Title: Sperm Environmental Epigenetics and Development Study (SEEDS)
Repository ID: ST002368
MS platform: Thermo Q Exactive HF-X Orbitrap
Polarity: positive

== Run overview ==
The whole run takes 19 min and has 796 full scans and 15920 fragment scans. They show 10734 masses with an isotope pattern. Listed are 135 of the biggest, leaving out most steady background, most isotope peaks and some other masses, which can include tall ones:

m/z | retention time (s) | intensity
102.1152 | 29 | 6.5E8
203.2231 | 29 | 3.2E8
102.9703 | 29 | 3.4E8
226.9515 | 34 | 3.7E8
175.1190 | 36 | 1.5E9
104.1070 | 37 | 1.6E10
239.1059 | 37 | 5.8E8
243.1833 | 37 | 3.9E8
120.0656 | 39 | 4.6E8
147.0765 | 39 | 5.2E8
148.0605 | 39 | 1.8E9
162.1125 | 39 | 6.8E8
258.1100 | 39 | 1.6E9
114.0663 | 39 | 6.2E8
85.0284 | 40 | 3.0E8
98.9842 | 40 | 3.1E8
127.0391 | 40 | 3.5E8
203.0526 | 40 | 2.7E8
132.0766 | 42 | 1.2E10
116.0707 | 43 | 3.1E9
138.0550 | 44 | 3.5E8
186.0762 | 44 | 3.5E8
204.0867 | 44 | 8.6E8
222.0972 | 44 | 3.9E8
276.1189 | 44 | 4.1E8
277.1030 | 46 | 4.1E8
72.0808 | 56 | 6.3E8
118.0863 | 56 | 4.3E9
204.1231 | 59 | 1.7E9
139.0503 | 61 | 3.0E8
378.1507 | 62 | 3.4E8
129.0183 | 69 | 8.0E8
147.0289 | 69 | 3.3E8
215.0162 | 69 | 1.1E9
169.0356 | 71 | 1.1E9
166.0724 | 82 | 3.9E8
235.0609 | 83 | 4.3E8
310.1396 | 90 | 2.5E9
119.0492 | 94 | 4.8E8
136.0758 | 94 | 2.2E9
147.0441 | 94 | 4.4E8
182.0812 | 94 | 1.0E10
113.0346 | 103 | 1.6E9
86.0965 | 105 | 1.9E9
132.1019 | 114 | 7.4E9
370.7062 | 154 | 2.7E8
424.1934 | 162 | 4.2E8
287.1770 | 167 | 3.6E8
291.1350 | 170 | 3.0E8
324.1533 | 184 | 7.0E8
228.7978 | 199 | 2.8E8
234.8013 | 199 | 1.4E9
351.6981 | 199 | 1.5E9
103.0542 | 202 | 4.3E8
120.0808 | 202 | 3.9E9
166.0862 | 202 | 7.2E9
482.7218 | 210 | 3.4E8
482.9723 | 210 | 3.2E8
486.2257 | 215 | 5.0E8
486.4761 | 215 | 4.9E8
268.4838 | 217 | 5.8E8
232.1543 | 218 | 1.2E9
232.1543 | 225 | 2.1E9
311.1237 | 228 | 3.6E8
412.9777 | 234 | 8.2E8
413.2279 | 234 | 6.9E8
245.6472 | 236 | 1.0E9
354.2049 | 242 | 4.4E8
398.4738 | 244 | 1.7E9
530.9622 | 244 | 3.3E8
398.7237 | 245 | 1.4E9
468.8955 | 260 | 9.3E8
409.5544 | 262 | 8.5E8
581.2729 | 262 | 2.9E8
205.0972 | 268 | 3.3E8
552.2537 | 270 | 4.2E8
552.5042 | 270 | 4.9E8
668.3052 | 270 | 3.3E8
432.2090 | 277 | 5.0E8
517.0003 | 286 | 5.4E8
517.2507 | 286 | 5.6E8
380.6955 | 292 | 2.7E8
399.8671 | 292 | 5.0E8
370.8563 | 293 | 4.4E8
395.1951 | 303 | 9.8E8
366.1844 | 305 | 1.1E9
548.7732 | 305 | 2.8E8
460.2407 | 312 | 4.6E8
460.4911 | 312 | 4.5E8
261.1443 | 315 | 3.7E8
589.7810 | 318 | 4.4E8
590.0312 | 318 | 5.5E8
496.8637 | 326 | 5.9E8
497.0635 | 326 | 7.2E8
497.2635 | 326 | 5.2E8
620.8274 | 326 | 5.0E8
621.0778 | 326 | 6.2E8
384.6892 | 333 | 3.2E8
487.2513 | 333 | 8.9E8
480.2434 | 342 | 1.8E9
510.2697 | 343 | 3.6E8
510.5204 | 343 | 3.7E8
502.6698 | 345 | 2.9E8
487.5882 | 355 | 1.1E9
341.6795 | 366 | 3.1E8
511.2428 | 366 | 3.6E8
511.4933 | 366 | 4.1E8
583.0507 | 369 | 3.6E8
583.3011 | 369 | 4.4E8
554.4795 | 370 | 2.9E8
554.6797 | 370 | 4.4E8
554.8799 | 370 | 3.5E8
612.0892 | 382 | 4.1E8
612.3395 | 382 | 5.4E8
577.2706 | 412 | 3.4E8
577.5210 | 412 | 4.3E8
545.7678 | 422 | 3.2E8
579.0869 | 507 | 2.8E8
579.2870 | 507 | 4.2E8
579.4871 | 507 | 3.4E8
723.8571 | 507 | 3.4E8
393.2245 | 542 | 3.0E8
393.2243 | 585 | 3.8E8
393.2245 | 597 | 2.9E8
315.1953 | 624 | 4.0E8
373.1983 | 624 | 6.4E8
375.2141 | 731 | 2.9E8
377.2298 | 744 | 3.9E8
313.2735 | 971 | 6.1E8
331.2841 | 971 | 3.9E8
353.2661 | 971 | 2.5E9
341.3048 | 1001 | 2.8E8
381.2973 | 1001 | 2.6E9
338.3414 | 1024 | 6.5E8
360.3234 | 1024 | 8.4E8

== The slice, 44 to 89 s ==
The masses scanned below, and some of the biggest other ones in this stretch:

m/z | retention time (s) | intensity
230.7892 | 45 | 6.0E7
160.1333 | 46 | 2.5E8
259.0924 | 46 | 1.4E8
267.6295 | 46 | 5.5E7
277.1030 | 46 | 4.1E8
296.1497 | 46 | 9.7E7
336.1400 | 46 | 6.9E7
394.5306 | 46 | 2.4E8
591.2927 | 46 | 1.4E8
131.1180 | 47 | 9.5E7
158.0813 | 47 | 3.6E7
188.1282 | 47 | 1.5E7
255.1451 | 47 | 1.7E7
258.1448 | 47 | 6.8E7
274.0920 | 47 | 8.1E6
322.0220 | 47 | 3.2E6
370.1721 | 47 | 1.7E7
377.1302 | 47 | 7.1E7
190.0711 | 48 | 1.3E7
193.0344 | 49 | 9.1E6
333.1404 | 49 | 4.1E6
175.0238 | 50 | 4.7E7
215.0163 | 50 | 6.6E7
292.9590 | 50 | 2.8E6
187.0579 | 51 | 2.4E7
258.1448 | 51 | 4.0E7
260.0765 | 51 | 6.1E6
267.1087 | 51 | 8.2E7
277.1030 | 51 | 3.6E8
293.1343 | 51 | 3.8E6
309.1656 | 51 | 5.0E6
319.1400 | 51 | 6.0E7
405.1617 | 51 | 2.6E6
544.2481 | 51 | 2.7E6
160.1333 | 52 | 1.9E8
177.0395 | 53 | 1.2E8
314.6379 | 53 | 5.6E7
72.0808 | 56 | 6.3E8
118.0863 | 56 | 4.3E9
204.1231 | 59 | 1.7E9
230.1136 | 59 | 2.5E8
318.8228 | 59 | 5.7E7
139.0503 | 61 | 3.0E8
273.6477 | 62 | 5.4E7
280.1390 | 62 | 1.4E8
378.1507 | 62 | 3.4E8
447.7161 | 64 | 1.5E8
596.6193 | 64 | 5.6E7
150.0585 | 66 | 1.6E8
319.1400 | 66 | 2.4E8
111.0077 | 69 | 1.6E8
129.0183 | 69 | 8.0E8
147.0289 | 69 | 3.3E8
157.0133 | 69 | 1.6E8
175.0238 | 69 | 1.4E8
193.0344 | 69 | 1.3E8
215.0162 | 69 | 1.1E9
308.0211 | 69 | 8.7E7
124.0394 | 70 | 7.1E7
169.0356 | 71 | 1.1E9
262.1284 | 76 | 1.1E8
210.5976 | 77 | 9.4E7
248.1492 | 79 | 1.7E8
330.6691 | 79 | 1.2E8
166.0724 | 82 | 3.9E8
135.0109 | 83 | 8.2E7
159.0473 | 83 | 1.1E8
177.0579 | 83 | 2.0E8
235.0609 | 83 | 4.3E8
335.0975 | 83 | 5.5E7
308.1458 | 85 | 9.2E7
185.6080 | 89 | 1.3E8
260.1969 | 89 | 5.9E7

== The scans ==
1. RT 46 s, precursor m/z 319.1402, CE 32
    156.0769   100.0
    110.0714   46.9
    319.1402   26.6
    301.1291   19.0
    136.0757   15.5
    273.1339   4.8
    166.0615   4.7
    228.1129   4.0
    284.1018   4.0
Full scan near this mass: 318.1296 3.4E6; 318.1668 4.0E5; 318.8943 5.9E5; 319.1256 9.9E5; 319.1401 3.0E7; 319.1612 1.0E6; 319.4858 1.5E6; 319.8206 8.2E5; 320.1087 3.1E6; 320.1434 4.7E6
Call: Likely YH dipeptide, NC(Cc1ccc(O)cc1)C(=O)NC(Cc1cnc[nH]1)C(=O)O or a close isomer (C15H18N4O4, [M+H]+). Confidence 0.75.
Annotated peaks:
- 319.1402: precursor
- 301.1291: C15H17N4O3+ loss of H2O
- 273.1339: C14H17N4O2+ loss of CH2O2
- 228.1129: C13H14N3O+ loss of C2H5NO3
- 166.0615: C7H8N3O2+ loss of C8H11NO2
- 156.0769: C6H10N3O2+ loss of C9H9NO2
- 136.0757: C8H10NO+ loss of C7H9N3O3
- 110.0714: C5H8N3+

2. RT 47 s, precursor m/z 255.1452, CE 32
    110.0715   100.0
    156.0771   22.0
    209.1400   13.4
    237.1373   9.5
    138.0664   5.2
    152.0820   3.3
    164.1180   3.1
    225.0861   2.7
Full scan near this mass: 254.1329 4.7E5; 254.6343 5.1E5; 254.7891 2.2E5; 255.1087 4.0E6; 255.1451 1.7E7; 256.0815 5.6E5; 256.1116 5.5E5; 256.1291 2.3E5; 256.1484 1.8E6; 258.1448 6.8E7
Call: [M+H]+ of C11H18N4O3. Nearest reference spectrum histidyl-dl-valine, CC(C)C(NC(=O)C(N)Cc1c[nH]cn1)C(=O)O; the fit is partial, so an isomer is as likely.
Annotated peaks:
- 209.1400: C10H17N4O+ loss of CH2O2
- 164.1180: C9H14N3+ loss of C2H5NO3
- 156.0771: C6H10N3O2+ loss of C5H9NO
- 138.0664: C6H8N3O+ loss of C5H11NO2
- 110.0715: C5H8N3+ loss of C6H11NO3

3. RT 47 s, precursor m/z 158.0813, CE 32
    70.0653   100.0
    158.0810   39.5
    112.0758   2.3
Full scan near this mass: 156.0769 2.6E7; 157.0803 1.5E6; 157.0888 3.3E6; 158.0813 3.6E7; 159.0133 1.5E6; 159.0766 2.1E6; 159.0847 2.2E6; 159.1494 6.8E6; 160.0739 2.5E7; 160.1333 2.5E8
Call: The ion is C7H12NO3+. Confidence 1.00. Likely class: Carboxylic acids and derivatives.
Annotated peaks:
- 158.0810: precursor
- 70.0653: C4H8N+ loss of C3H4O3

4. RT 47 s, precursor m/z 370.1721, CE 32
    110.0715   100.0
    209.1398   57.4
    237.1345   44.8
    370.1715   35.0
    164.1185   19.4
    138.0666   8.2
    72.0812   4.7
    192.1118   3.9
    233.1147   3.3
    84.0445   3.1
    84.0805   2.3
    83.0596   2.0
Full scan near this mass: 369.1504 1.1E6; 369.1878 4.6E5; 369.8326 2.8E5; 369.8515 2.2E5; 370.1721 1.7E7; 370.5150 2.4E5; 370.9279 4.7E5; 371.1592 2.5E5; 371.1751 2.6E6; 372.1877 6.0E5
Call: Tentatively CC(C)C(NC(=O)C(N)Cc1cnc[nH]1)C(=O)NC(CC(=O)O)C(=O)O or a related isomer (C15H23N5O6, [M+H]+). Confidence 0.53.
Annotated peaks:
- 370.1715: precursor
- 237.1345: C11H17N4O2+ loss of C4H7NO4
- 209.1398: C10H17N4O+ loss of C5H7NO5
- 164.1185: C9H14N3+
- 138.0666: C6H8N3O+
- 110.0715: C5H8N3+
- 72.0812: C4H10N+

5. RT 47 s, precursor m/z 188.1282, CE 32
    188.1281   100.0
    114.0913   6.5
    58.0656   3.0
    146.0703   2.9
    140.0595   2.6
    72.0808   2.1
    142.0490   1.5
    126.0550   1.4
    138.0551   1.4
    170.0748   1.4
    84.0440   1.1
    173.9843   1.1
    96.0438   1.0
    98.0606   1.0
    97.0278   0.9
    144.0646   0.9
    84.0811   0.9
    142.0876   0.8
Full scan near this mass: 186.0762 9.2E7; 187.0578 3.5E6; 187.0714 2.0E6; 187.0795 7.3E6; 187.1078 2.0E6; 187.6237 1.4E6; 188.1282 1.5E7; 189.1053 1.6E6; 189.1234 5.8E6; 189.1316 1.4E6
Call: The ion is C9H18NO3+. Confidence 0.98.
Annotated peaks:
- 188.1281: precursor
- 126.0550: C6H8NO2+
- 114.0913: C6H12NO+ loss of C3H6O2
- 98.0606: C5H8NO+ loss of C4H10O2
- 97.0278: C5H5O2+
- 96.0438: C5H6NO+
- 84.0811: C5H10N+ loss of C4H8O3
- 84.0440: C4H6NO+ loss of C5H12O2
- 72.0808: C4H10N+ loss of C5H8O3
- 58.0656: C3H8N+ loss of C6H10O3

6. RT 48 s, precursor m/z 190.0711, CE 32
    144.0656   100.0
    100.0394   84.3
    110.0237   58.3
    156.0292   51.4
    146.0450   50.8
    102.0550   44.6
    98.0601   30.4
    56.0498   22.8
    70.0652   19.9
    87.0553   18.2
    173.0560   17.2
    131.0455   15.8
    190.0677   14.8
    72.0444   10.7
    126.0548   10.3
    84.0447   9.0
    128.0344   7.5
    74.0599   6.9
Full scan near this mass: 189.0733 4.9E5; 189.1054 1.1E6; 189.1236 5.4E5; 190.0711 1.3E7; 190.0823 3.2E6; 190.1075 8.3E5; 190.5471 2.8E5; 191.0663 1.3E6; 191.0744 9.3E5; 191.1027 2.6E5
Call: Ion C7H12NO5+, likely [M+H]+ of C7H11NO5; structure open. Confidence 0.88.
Annotated peaks:
- 156.0292: C6H6NO4+
- 146.0450: C5H8NO4+ loss of C2H4O
- 144.0656: C6H10NO3+ loss of CH2O2
- 128.0344: C5H6NO3+ loss of C2H6O2
- 126.0548: C6H8NO2+ loss of CH2O2 + H2O
- 110.0237: C5H4NO2+
- 102.0550: C4H8NO2+ loss of C3H4O3
- 100.0394: C4H6NO2+ loss of C3H6O3
- 98.0601: C5H8NO+ loss of C2H4O4
- 84.0447: C4H6NO+ loss of C3H6O4
- 74.0599: C3H8NO+ loss of C4H4O4
- 72.0444: C3H6NO+ loss of C4H6O4
- 70.0652: C4H8N+ loss of C3H4O5
- 56.0498: C3H6N+ loss of C4H6O5

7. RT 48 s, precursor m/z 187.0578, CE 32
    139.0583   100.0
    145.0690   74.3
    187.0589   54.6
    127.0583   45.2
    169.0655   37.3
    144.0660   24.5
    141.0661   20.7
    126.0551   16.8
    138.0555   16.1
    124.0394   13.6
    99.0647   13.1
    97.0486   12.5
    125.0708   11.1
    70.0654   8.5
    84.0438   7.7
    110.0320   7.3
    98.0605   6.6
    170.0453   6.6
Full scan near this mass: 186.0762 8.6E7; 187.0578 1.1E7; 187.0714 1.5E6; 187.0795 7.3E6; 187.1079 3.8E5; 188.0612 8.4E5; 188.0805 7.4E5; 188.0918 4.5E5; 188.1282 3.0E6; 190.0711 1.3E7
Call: Tentative composition C6H12NaO5+. Another ion of the same compound would help confirm this.

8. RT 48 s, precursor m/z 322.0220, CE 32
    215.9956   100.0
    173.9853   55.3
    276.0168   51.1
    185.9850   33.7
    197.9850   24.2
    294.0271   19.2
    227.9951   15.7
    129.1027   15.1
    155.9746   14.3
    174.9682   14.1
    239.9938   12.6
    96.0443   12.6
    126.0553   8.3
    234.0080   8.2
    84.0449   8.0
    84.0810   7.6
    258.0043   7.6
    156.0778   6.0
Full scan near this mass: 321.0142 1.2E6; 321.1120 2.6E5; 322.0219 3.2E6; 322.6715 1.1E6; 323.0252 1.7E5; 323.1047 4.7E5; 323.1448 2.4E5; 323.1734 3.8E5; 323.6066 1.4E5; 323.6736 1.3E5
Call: Losses from the precursor: CO to 294.0271, CH2O2 to 276.0168. Fragments with one fitting formula: 126.0553 C6H8NO2+, 96.0443 C5H6NO+, 84.0810 C5H10N+, 84.0449 C4H6NO+. Formula candidates: C10H12NO9S+ 0.15. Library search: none.

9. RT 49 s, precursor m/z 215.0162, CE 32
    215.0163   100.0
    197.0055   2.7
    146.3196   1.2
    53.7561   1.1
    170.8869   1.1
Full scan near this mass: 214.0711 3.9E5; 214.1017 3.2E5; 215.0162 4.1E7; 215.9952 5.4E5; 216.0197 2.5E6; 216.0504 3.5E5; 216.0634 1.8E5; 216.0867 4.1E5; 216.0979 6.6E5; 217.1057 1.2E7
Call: The ion is C6H8NaO7+. This scan alone may not settle the call.

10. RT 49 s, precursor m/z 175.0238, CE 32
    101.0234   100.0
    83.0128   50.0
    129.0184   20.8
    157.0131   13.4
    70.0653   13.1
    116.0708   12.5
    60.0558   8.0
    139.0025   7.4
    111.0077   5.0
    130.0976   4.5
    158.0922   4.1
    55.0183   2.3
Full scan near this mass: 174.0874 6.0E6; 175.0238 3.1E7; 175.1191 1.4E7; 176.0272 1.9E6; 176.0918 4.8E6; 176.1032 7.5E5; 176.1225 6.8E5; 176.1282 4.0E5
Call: Level 2: Aconitic acid | C6H6O6 | [M+H]+ | O=C(O)C=C(CC(=O)O)C(=O)O.
Annotated peaks:
- 157.0131: C6H5O5+ loss of H2O
- 129.0184: C5H5O4+ loss of CH2O2
- 111.0077: C5H3O3+ loss of CH2O2 + H2O
- 101.0234: C4H5O3+ loss of C2H2O3
- 83.0128: C4H3O2+ loss of C2H4O4
- 55.0183: C3H3O+ loss of C3H4O5

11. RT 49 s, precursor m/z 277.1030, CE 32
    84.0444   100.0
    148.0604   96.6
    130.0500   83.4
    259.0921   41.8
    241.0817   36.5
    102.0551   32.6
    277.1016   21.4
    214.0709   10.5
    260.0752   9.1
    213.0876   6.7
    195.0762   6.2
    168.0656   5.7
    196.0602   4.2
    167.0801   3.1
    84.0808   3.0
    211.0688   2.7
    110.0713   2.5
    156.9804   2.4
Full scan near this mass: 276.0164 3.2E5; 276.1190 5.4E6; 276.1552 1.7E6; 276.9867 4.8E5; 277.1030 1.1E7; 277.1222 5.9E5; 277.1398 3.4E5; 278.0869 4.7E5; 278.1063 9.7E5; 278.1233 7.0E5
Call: The ion is C10H17N2O7+. Confidence 1.00. Likely class: Carboxylic acids and derivatives.
Annotated peaks:
- 277.1016: precursor
- 259.0921: C10H15N2O6+ loss of H2O
- 241.0817: C10H13N2O5+ loss of 2 H2O
- 214.0709: C9H12NO5+ loss of CH5NO2
- 213.0876: C9H13N2O4+ loss of CH2O2 + H2O
- 196.0602: C9H10NO4+
- 195.0762: C9H11N2O3+
- 168.0656: C8H10NO3+ loss of C2H7NO4
- 148.0604: C5H10NO4+ loss of C5H7NO3
- 130.0500: C5H8NO3+ loss of C5H9NO4
- 102.0551: C4H8NO2+ loss of C6H9NO5
- 84.0444: C4H6NO+ loss of C6H11NO6

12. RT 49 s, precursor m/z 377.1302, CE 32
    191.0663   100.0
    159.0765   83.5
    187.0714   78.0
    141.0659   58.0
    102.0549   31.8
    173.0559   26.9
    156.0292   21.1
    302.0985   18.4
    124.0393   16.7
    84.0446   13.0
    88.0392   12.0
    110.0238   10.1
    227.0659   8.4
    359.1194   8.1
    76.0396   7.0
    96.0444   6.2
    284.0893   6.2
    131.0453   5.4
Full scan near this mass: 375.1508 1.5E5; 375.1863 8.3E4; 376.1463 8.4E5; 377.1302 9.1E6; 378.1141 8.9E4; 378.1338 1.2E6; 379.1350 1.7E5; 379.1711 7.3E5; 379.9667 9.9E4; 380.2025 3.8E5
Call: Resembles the [M+H]+ spectrum of Epitalon (CC(N)C(=O)NC(CCC(=O)O)C(=O)NC(CC(=O)O)C(=O)NCC(=O)O, m/z 391.1460); the precursor differs by -CH2. (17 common, 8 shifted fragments) Formula C13H20N4O9, [M+H]+. The scaffold is a hypothesis.
Annotated peaks:
- 302.0985: C11H16N3O7+ loss of C2H5NO2
- 227.0659: C9H11N2O5+ loss of C4H10N2O4
- 191.0663: C6H11N2O5+ loss of C7H10N2O4
- 187.0714: C7H11N2O4+ loss of C6H10N2O5
- 173.0559: C6H9N2O4+
- 159.0765: C6H11N2O3+
- 156.0292: C6H6NO4+
- 141.0659: C6H9N2O2+
- 131.0453: C4H7N2O3+
- 110.0238: C5H4NO2+
- 102.0549: C4H8NO2+
- 96.0444: C5H6NO+
- 88.0392: C3H6NO2+
- 84.0446: C4H6NO+
- 76.0396: C2H6NO2+

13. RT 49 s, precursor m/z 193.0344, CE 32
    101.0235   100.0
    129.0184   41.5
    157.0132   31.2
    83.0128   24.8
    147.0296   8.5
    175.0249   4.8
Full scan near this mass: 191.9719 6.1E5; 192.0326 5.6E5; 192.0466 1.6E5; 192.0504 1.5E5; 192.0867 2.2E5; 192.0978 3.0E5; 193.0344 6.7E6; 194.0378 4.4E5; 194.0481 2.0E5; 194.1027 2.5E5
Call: Ion C6H9O7+, likely [M+H]+ of C6H8O7; structure open. Confidence 0.98. Likely class: Carboxylic acids and derivatives.
Ranked candidates for C6H8O7 [M+H]+:
- 3-hydroxypropane-1,1,3-tricarboxylic acid, O=C(O)C(O)CC(C(=O)O)C(=O)O 0.12
- Isocitric acid, O=C(O)CC(C(=O)O)C(O)C(=O)O 0.12
- 2-(formyloxymethyl)-3-hydroxybutanedioic acid, O=COCC(C(=O)O)C(O)C(=O)O 0.07
- Citric acid, O=C(O)CC(O)(CC(=O)O)C(=O)O 0.07
- 5-dehydro-4-deoxy-glucaric acid, O=C(O)C(=O)CC(O)C(O)C(=O)O 0.06
- not listed 0.56
Annotated peaks:
- 175.0249: C6H7O6+ loss of H2O
- 157.0132: C6H5O5+ loss of 2 H2O
- 147.0296: C5H7O5+ loss of CH2O2
- 129.0184: C5H5O4+ loss of CH2O2 + H2O
- 101.0235: C4H5O3+ loss of C2H4O4
- 83.0128: C4H3O2+ loss of C2H6O5

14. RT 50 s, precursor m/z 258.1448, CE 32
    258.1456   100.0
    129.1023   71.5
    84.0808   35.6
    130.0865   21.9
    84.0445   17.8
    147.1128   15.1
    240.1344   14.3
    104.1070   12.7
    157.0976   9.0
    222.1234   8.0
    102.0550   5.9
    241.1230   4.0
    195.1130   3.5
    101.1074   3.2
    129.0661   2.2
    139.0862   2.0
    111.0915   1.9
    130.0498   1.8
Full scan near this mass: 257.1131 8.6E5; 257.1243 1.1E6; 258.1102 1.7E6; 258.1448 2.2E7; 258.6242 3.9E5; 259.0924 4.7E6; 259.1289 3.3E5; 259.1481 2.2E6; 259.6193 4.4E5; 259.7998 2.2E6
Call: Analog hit: a known compound | NC(CCCCNC(=O)CCC(N)C(=O)O)C(=O)O | [M+H]+ | delta -18.0106 | -H2O. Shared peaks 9, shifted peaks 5. Ion formula C11H20N3O4+. The scaffold is a hypothesis.
Annotated peaks:
- 258.1456: precursor
- 240.1344: C11H18N3O3+ loss of H2O
- 195.1130: C10H15N2O2+ loss of CH5NO2
- 147.1128: C6H15N2O2+ loss of C5H5NO2
- 130.0865: C6H12NO2+ loss of C5H8N2O2
- 130.0498: C5H8NO3+ loss of C6H12N2O
- 129.1023: C6H13N2O+ loss of C5H7NO3
- 111.0915: C6H11N2+ loss of C5H9NO4
- 102.0550: C4H8NO2+ loss of C7H12N2O2
- 101.1074: C5H13N2+ loss of C6H7NO4
- 84.0808: C5H10N+ loss of C6H10N2O4
- 84.0445: C4H6NO+ loss of C7H14N2O3

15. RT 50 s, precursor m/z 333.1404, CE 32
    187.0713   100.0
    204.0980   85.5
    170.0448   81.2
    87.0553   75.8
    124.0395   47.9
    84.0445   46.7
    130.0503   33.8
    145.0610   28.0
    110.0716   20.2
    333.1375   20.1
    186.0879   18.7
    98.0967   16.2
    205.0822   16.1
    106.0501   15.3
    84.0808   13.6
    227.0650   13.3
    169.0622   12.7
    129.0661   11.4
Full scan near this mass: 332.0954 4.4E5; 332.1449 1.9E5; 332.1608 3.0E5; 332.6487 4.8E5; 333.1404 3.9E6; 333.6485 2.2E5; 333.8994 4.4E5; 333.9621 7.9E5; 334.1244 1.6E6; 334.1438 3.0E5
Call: Ion C12H21N4O7+, likely [M+H]+ of C12H20N4O7; structure open. Confidence 0.99. Likely class: Carboxylic acids and derivatives.
Ranked candidates for C12H20N4O7 [M+H]+:
- CC(NC(=O)C(CC(N)=O)NC(=O)CCC(N)C(=O)O)C(=O)O (in silico) 0.11
- not listed 0.89
Annotated peaks:
- 333.1375: precursor
- 205.0822: C7H13N2O5+ loss of C5H8N2O2
- 204.0980: C7H14N3O4+ loss of C5H7NO3
- 187.0713: C7H11N2O4+ loss of C5H10N2O3
- 186.0879: C7H12N3O3+ loss of C5H9NO4
- 170.0448: C7H8NO4+ loss of C5H13N3O3
- 145.0610: C5H9N2O3+ loss of C7H12N2O4
- 130.0503: C5H8NO3+
- 129.0661: C5H9N2O2+
- 124.0395: C6H6NO2+
- 110.0716: C5H8N3+
- 106.0501: C3H8NO3+
- 98.0967: C6H12N+
- 87.0553: C3H7N2O+
- 84.0808: C5H10N+
- 84.0445: C4H6NO+

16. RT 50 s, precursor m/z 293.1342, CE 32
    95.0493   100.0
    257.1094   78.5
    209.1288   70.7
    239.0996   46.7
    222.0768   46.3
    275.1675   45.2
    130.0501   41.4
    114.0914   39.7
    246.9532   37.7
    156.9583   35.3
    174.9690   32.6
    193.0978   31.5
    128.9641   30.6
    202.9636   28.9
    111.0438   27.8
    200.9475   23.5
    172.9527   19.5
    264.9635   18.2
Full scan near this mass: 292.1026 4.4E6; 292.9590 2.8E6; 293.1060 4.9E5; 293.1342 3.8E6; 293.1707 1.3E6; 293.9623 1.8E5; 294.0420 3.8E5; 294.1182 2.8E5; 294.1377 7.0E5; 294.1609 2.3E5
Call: Tentative composition C11H21N2O7+. Another ion of the same compound would help confirm this. Confidence 0.79. The spectrum may be mixed.
Annotated peaks:
- 222.0768: C11H12NO4+
- 193.0978: C10H13N2O2+
- 130.0501: C5H8NO3+ loss of C6H13NO4
- 114.0914: C6H12NO+ loss of C5H9NO6
- 111.0438: C6H7O2+ loss of C5H14N2O5
- 95.0493: C6H7O+ loss of C5H14N2O6

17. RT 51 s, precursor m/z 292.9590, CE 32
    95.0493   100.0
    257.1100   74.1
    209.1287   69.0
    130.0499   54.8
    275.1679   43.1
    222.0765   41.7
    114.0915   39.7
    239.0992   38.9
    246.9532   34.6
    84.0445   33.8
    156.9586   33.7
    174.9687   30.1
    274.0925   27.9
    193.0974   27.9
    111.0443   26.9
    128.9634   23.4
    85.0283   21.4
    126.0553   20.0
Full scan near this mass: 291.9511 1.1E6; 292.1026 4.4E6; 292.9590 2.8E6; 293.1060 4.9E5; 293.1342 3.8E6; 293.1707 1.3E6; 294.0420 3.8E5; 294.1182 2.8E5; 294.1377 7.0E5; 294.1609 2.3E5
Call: Reads as iron adduct ion (FeC7H9O9+). This scan alone may not settle the call. Confidence 0.70. The spectrum may be mixed.

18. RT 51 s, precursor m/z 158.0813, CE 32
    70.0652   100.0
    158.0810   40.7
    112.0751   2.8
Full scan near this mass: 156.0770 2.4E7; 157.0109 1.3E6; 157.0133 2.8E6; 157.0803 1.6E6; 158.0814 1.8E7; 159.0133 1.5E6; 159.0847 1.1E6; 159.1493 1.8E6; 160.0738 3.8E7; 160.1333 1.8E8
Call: The ion is C7H12NO3+. Confidence 1.00. Likely class: Carboxylic acids and derivatives.
Annotated peaks:
- 158.0810: precursor
- 70.0652: C4H8N+ loss of C3H4O3

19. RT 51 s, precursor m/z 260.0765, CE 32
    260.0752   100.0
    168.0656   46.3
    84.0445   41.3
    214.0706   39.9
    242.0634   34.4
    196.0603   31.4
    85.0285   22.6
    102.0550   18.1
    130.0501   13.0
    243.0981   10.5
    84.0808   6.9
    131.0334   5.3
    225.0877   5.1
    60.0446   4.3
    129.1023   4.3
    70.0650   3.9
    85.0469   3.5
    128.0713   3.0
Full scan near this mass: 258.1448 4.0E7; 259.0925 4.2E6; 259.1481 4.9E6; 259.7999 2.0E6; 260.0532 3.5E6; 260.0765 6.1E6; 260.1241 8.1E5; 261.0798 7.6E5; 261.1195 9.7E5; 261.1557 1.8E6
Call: Ion C10H14NO7+, likely [M+H]+ of C10H13NO7; structure open. Confidence 0.83. The spectrum may be mixed.
Ranked candidates:
- O=C(O)CCC(C(=O)O)N1C(=O)CCC1C(=O)O as [M+H]+ (in silico) 0.13
- 2-(1,3-dicarboxypropylamino)pentanedioic acid, O=C(O)CCC(NC(CCC(=O)O)C(=O)O)C(=O)O as [M+H-H2O]+ 0.05
- not listed 0.82
Annotated peaks:
- 260.0752: precursor
- 214.0706: C9H12NO5+ loss of CH2O2
- 196.0603: C9H10NO4+ loss of CH2O2 + H2O
- 168.0656: C8H10NO3+ loss of C2H4O4
- 131.0334: C5H7O4+ loss of C5H7NO3
- 130.0501: C5H8NO3+ loss of C5H6O4
- 128.0713: C6H10NO2+ loss of C4H4O5
- 102.0550: C4H8NO2+ loss of C6H6O5
- 85.0285: C4H5O2+ loss of C6H9NO5
- 84.0808: C5H10N+ loss of C5H4O7
- 84.0445: C4H6NO+ loss of C6H8O6
- 70.0650: C4H8N+ loss of C6H6O7
- 60.0446: C2H6NO+

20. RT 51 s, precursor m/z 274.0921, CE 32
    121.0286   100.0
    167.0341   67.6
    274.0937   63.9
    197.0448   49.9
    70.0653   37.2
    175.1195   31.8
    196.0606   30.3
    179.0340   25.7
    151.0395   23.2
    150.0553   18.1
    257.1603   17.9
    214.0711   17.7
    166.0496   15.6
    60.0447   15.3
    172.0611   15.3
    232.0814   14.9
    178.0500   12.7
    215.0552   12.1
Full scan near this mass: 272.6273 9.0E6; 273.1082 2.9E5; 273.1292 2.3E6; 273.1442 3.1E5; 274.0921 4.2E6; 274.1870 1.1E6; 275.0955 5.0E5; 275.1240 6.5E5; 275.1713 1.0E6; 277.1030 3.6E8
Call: The ion is C11H16NO7+. Confidence 0.99.
Annotated peaks:
- 274.0937: precursor
- 232.0814: C9H14NO6+ loss of C2H2O
- 215.0552: C9H11O6+ loss of C2H5NO
- 214.0711: C9H12NO5+ loss of C2H4O2
- 197.0448: C9H9O5+ loss of C2H7NO2
- 196.0606: C9H10NO4+ loss of C2H6O3
- 179.0340: C9H7O4+
- 178.0500: C9H8NO3+
- 172.0611: C7H10NO4+ loss of C4H6O3
- 167.0341: C8H7O4+ loss of C3H9NO3
- 166.0496: C8H8NO3+ loss of C3H8O4
- 151.0395: C8H7O3+ loss of C3H9NO4
- 150.0553: C8H8NO2+ loss of C3H8O5
- 121.0286: C7H5O2+ loss of C4H11NO5
- 70.0653: C4H8N+
- 60.0447: C2H6NO+

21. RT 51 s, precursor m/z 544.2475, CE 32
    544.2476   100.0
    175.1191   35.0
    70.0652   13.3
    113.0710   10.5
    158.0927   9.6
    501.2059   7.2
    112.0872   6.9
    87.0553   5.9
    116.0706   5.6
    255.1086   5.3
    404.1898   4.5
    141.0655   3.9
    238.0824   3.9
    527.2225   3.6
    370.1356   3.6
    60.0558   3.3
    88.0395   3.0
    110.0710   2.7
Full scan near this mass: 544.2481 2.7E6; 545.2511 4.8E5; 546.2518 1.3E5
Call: The ion is C20H34N9O9+. Another ion of the same compound would help confirm this. Confidence 0.93.
Annotated peaks:
- 544.2476: precursor
- 527.2225: C20H31N8O9+ loss of NH3
- 501.2059: C18H29N8O9+ loss of C2H5N
- 404.1898: C14H26N7O7+ loss of C6H8N2O2
- 370.1356: C14H20N5O7+ loss of C6H14N4O2
- 238.0824: C10H12N3O4+
- 175.1191: C6H15N4O2+
- 158.0927: C6H12N3O2+
- 141.0655: C6H9N2O2+
- 116.0706: C5H10NO2+
- 113.0710: C5H9N2O+
- 112.0872: C5H10N3+
- 110.0710: C5H8N3+
- 88.0395: C3H6NO2+
- 87.0553: C3H7N2O+
- 70.0652: C4H8N+

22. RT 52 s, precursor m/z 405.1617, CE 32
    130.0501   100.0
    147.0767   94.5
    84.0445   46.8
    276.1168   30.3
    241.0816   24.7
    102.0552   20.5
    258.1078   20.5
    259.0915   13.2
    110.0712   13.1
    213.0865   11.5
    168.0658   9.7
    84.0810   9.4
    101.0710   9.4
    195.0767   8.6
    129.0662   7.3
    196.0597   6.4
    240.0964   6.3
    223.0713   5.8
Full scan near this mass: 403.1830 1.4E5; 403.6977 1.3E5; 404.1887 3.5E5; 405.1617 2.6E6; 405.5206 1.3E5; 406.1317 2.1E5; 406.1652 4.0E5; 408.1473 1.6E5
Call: Ion C15H25N4O9+, likely [M+H]+ of C15H24N4O9; structure open. Confidence 0.99.
Annotated peaks:
- 258.1078: C10H16N3O5+ loss of C5H9NO4
- 241.0816: C10H13N2O5+ loss of C5H12N2O4
- 223.0713: C10H11N2O4+ loss of C5H14N2O5
- 213.0865: C9H13N2O4+ loss of C6H12N2O5
- 195.0767: C9H11N2O3+
- 168.0658: C8H10NO3+
- 147.0767: C5H11N2O3+
- 130.0501: C5H8NO3+
- 129.0662: C5H9N2O2+
- 110.0712: C5H8N3+
- 102.0552: C4H8NO2+
- 101.0710: C4H9N2O+
- 84.0810: C5H10N+
- 84.0445: C4H6NO+

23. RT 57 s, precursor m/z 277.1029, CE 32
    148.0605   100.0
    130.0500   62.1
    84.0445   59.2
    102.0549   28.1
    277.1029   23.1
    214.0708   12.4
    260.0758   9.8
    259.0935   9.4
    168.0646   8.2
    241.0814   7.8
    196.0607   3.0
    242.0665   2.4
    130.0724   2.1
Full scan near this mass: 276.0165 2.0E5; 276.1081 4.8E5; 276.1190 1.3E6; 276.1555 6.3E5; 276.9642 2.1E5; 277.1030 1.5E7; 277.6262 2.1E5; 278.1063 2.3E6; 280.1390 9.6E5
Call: Level 2: .gamma.-Glutamyl-L-glutamic Acid | C10H16N2O7 | [M+H]+ | NC(CCC(=O)NC(CCC(=O)O)C(=O)O)C(=O)O.
Annotated peaks:
- 277.1029: precursor
- 260.0758: C10H14NO7+ loss of NH3
- 259.0935: C10H15N2O6+ loss of H2O
- 242.0665: C10H12NO6+ loss of H2O + NH3
- 241.0814: C10H13N2O5+ loss of 2 H2O
- 214.0708: C9H12NO5+ loss of CH5NO2
- 196.0607: C9H10NO4+
- 148.0605: C5H10NO4+ loss of C5H7NO3
- 130.0500: C5H8NO3+ loss of C5H9NO4
- 102.0549: C4H8NO2+ loss of C6H9NO5
- 84.0445: C4H6NO+ loss of C6H11NO6

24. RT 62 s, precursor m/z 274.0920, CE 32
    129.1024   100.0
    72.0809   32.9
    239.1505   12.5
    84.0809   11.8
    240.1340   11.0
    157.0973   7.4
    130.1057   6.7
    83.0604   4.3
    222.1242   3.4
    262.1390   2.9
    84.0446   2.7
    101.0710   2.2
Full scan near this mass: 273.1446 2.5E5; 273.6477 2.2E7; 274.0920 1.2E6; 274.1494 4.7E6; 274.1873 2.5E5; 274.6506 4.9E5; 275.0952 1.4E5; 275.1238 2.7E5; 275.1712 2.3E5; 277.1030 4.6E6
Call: The ion is C11H16NO7+. This scan alone may not settle the call. Some main peaks are unassigned, so the spectrum may be mixed. The spectrum may be mixed.

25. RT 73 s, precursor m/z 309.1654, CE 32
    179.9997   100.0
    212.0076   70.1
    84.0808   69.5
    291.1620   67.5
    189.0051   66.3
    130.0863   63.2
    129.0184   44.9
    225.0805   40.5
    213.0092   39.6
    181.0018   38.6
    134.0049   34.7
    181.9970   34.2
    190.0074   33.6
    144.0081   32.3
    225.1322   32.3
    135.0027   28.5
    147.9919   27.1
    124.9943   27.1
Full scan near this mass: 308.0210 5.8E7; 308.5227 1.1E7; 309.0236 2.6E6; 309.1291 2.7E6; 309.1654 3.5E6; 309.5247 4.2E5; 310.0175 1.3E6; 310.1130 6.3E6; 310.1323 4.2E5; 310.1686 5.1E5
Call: The ion is C12H25N2O7+. This scan alone may not settle the call. The spectrum may be mixed.

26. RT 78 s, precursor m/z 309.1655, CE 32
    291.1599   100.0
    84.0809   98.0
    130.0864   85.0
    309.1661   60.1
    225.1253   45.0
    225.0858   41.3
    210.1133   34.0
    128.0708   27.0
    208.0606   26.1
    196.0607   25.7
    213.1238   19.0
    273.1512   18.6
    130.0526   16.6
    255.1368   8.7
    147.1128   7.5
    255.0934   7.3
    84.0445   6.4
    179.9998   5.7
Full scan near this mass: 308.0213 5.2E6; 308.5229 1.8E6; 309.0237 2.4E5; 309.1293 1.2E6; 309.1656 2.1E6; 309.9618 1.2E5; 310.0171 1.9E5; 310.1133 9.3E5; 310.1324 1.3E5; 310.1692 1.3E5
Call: Ion C12H25N2O7+, likely [M+H]+ of C12H24N2O7; structure open. Confidence 0.96. The spectrum may be mixed.
Ranked candidates for C12H24N2O7 [M+H]+:
- fructosyl-lysine, NC(CCCCNCC(=O)C(O)C(O)C(O)CO)C(=O)O 0.18
- NC(CCCCNC(C=O)C(O)C(O)C(O)CO)C(=O)O 0.06
- NCCCCC(N)C(=O)OC(C=O)C(O)C(O)C(O)CO 0.04
- not listed 0.72
Annotated peaks:
- 309.1661: precursor
- 213.1238: C10H17N2O3+
- 210.1133: C11H16NO3+
- 196.0607: C9H10NO4+
- 147.1128: C6H15N2O2+ loss of C6H10O5
- 130.0864: C6H12NO2+ loss of C6H13NO5
- 130.0526: C8H6N2+•
- 128.0708: C6H10NO2+ loss of C6H15NO5
- 84.0809: C5H10N+
- 84.0445: C4H6NO+

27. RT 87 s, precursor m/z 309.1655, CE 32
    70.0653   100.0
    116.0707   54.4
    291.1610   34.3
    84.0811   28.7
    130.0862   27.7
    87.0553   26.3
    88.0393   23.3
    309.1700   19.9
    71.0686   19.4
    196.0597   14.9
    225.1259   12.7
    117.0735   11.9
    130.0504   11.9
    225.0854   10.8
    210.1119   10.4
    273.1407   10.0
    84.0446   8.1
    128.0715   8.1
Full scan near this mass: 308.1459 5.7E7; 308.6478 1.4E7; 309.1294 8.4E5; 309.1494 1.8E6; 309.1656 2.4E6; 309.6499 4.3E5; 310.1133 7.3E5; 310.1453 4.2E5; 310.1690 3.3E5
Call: Tentative composition C12H25N2O7+. Confidence 0.52. The spectrum may be mixed.
Annotated peaks:
- 210.1119: C11H16NO3+
- 196.0597: C9H10NO4+
- 130.0862: C6H12NO2+ loss of C6H13NO5
- 130.0504: C5H8NO3+ loss of C7H17NO4
- 128.0715: C6H10NO2+ loss of C6H15NO5
- 116.0707: C5H10NO2+ loss of C7H15NO5
- 88.0393: C3H6NO2+
- 87.0553: C3H7N2O+
- 84.0811: C5H10N+
- 84.0446: C4H6NO+
- 70.0653: C4H8N+

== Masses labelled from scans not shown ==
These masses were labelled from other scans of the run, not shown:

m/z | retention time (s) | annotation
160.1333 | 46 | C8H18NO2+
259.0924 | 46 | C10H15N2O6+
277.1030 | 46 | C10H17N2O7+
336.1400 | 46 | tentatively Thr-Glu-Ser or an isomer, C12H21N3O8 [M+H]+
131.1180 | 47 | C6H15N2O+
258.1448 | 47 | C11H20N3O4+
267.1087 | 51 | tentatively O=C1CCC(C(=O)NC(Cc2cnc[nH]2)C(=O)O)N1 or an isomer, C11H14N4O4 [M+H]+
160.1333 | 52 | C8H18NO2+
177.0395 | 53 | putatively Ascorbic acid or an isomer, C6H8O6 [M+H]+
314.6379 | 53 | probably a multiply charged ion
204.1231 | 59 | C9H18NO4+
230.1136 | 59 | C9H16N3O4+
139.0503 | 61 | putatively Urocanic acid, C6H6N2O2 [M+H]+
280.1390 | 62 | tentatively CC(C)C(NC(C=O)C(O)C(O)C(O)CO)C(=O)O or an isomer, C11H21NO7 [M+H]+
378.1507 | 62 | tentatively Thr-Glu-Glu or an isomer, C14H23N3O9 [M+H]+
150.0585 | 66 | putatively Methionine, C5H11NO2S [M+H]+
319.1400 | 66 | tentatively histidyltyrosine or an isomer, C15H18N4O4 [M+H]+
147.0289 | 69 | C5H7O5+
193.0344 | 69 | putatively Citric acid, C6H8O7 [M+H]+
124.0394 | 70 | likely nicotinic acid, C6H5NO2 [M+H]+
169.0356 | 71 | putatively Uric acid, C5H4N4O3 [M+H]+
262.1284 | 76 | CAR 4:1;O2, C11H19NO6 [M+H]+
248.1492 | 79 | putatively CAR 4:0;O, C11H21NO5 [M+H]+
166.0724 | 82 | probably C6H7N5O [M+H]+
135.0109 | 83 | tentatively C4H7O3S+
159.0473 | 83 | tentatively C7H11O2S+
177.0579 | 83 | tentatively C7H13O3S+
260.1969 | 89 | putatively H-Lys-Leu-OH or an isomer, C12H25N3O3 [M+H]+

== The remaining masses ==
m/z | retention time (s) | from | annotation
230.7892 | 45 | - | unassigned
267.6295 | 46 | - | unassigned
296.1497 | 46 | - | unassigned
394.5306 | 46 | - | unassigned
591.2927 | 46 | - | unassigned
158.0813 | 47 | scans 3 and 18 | C7H12NO3+
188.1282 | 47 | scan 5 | C9H18NO3+
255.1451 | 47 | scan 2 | tentatively histidyl-dl-valine or an isomer, C11H18N4O3 [M+H]+
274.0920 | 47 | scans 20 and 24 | C11H16NO7+
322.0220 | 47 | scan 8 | unassigned
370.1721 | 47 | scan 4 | tentatively CC(C)C(NC(=O)C(N)Cc1cnc[nH]1)C(=O)NC(CC(=O)O)C(=O)O or an isomer, C15H23N5O6 [M+H]+
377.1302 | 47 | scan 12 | probably C13H20N4O9 [M+H]+
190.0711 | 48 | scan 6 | probably C7H11NO5 [M+H]+
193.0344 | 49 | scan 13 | probably C6H8O7 [M+H]+
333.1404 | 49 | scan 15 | probably C12H20N4O7 [M+H]+
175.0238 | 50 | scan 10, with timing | putatively Aconitic acid, C6H6O6 [M+H]+, though it may just be [M+H-H2O]+ of the molecule that gives 193.0344 (C6H8O7)
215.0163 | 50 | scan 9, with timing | probably [M+Na]+ of the molecule that gives 193.0344 (C6H8O7)
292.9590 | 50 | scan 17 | probably an iron adduct ion
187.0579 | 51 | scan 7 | tentatively C6H12NaO5+
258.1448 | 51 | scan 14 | C11H20N3O4+
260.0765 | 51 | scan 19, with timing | probably [M+H-NH3]+ of the molecule that gives 277.1030 (putatively .gamma.-Glutamyl-L-glutamic Acid)
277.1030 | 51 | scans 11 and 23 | putatively .gamma.-Glutamyl-L-glutamic Acid, C10H16N2O7 [M+H]+
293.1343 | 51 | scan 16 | tentatively C11H21N2O7+ (the spectrum may be mixed)
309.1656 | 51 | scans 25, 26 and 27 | probably C12H24N2O7 [M+H]+ (the spectrum may be mixed)
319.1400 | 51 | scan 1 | likely YH dipeptide or an isomer, C15H18N4O4 [M+H]+
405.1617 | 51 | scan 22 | probably C15H24N4O9 [M+H]+
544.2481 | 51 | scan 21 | probably C20H34N9O9+
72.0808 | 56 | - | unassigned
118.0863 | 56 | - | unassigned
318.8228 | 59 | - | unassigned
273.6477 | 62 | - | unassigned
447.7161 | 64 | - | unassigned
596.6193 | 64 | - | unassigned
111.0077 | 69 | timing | probably [M+H-2H2O]+ of the molecule that gives 147.0289 (C5H6O5)
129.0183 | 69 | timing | probably [M+H-H2O]+ of the molecule that gives 147.0289 (C5H6O5)
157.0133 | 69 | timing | probably [M+H-2H2O]+ of the molecule that gives 193.0344 (putatively Citric acid)
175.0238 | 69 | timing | probably [M+H-H2O]+ of the molecule that gives 193.0344 (putatively Citric acid)
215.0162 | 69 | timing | probably [M+Na]+ of the molecule that gives 193.0344 (putatively Citric acid)
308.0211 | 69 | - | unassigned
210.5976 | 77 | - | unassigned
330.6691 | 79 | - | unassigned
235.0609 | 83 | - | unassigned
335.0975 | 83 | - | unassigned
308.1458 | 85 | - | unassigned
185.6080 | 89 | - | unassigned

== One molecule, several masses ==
- At 49 s, 2 masses probably come from one molecule, C6H8O7: 193.0344 [M+H]+ and 215.0163 [M+Na]+.
- At 51 s, 2 masses probably come from one molecule, putatively .gamma.-Glutamyl-L-glutamic Acid (C10H16N2O7): 277.1030 [M+H]+ and 260.0765 [M+H-NH3]+.
- At 69 s, 4 masses probably come from one molecule, putatively Citric acid (C6H8O7): 193.0344 [M+H]+, 215.0162 [M+Na]+, 175.0238 [M+H-H2O]+ and 157.0133 [M+H-2H2O]+.
- At 69 s, 3 masses probably come from one molecule, C5H6O5: 147.0289 [M+H]+, 129.0183 [M+H-H2O]+ and 111.0077 [M+H-2H2O]+.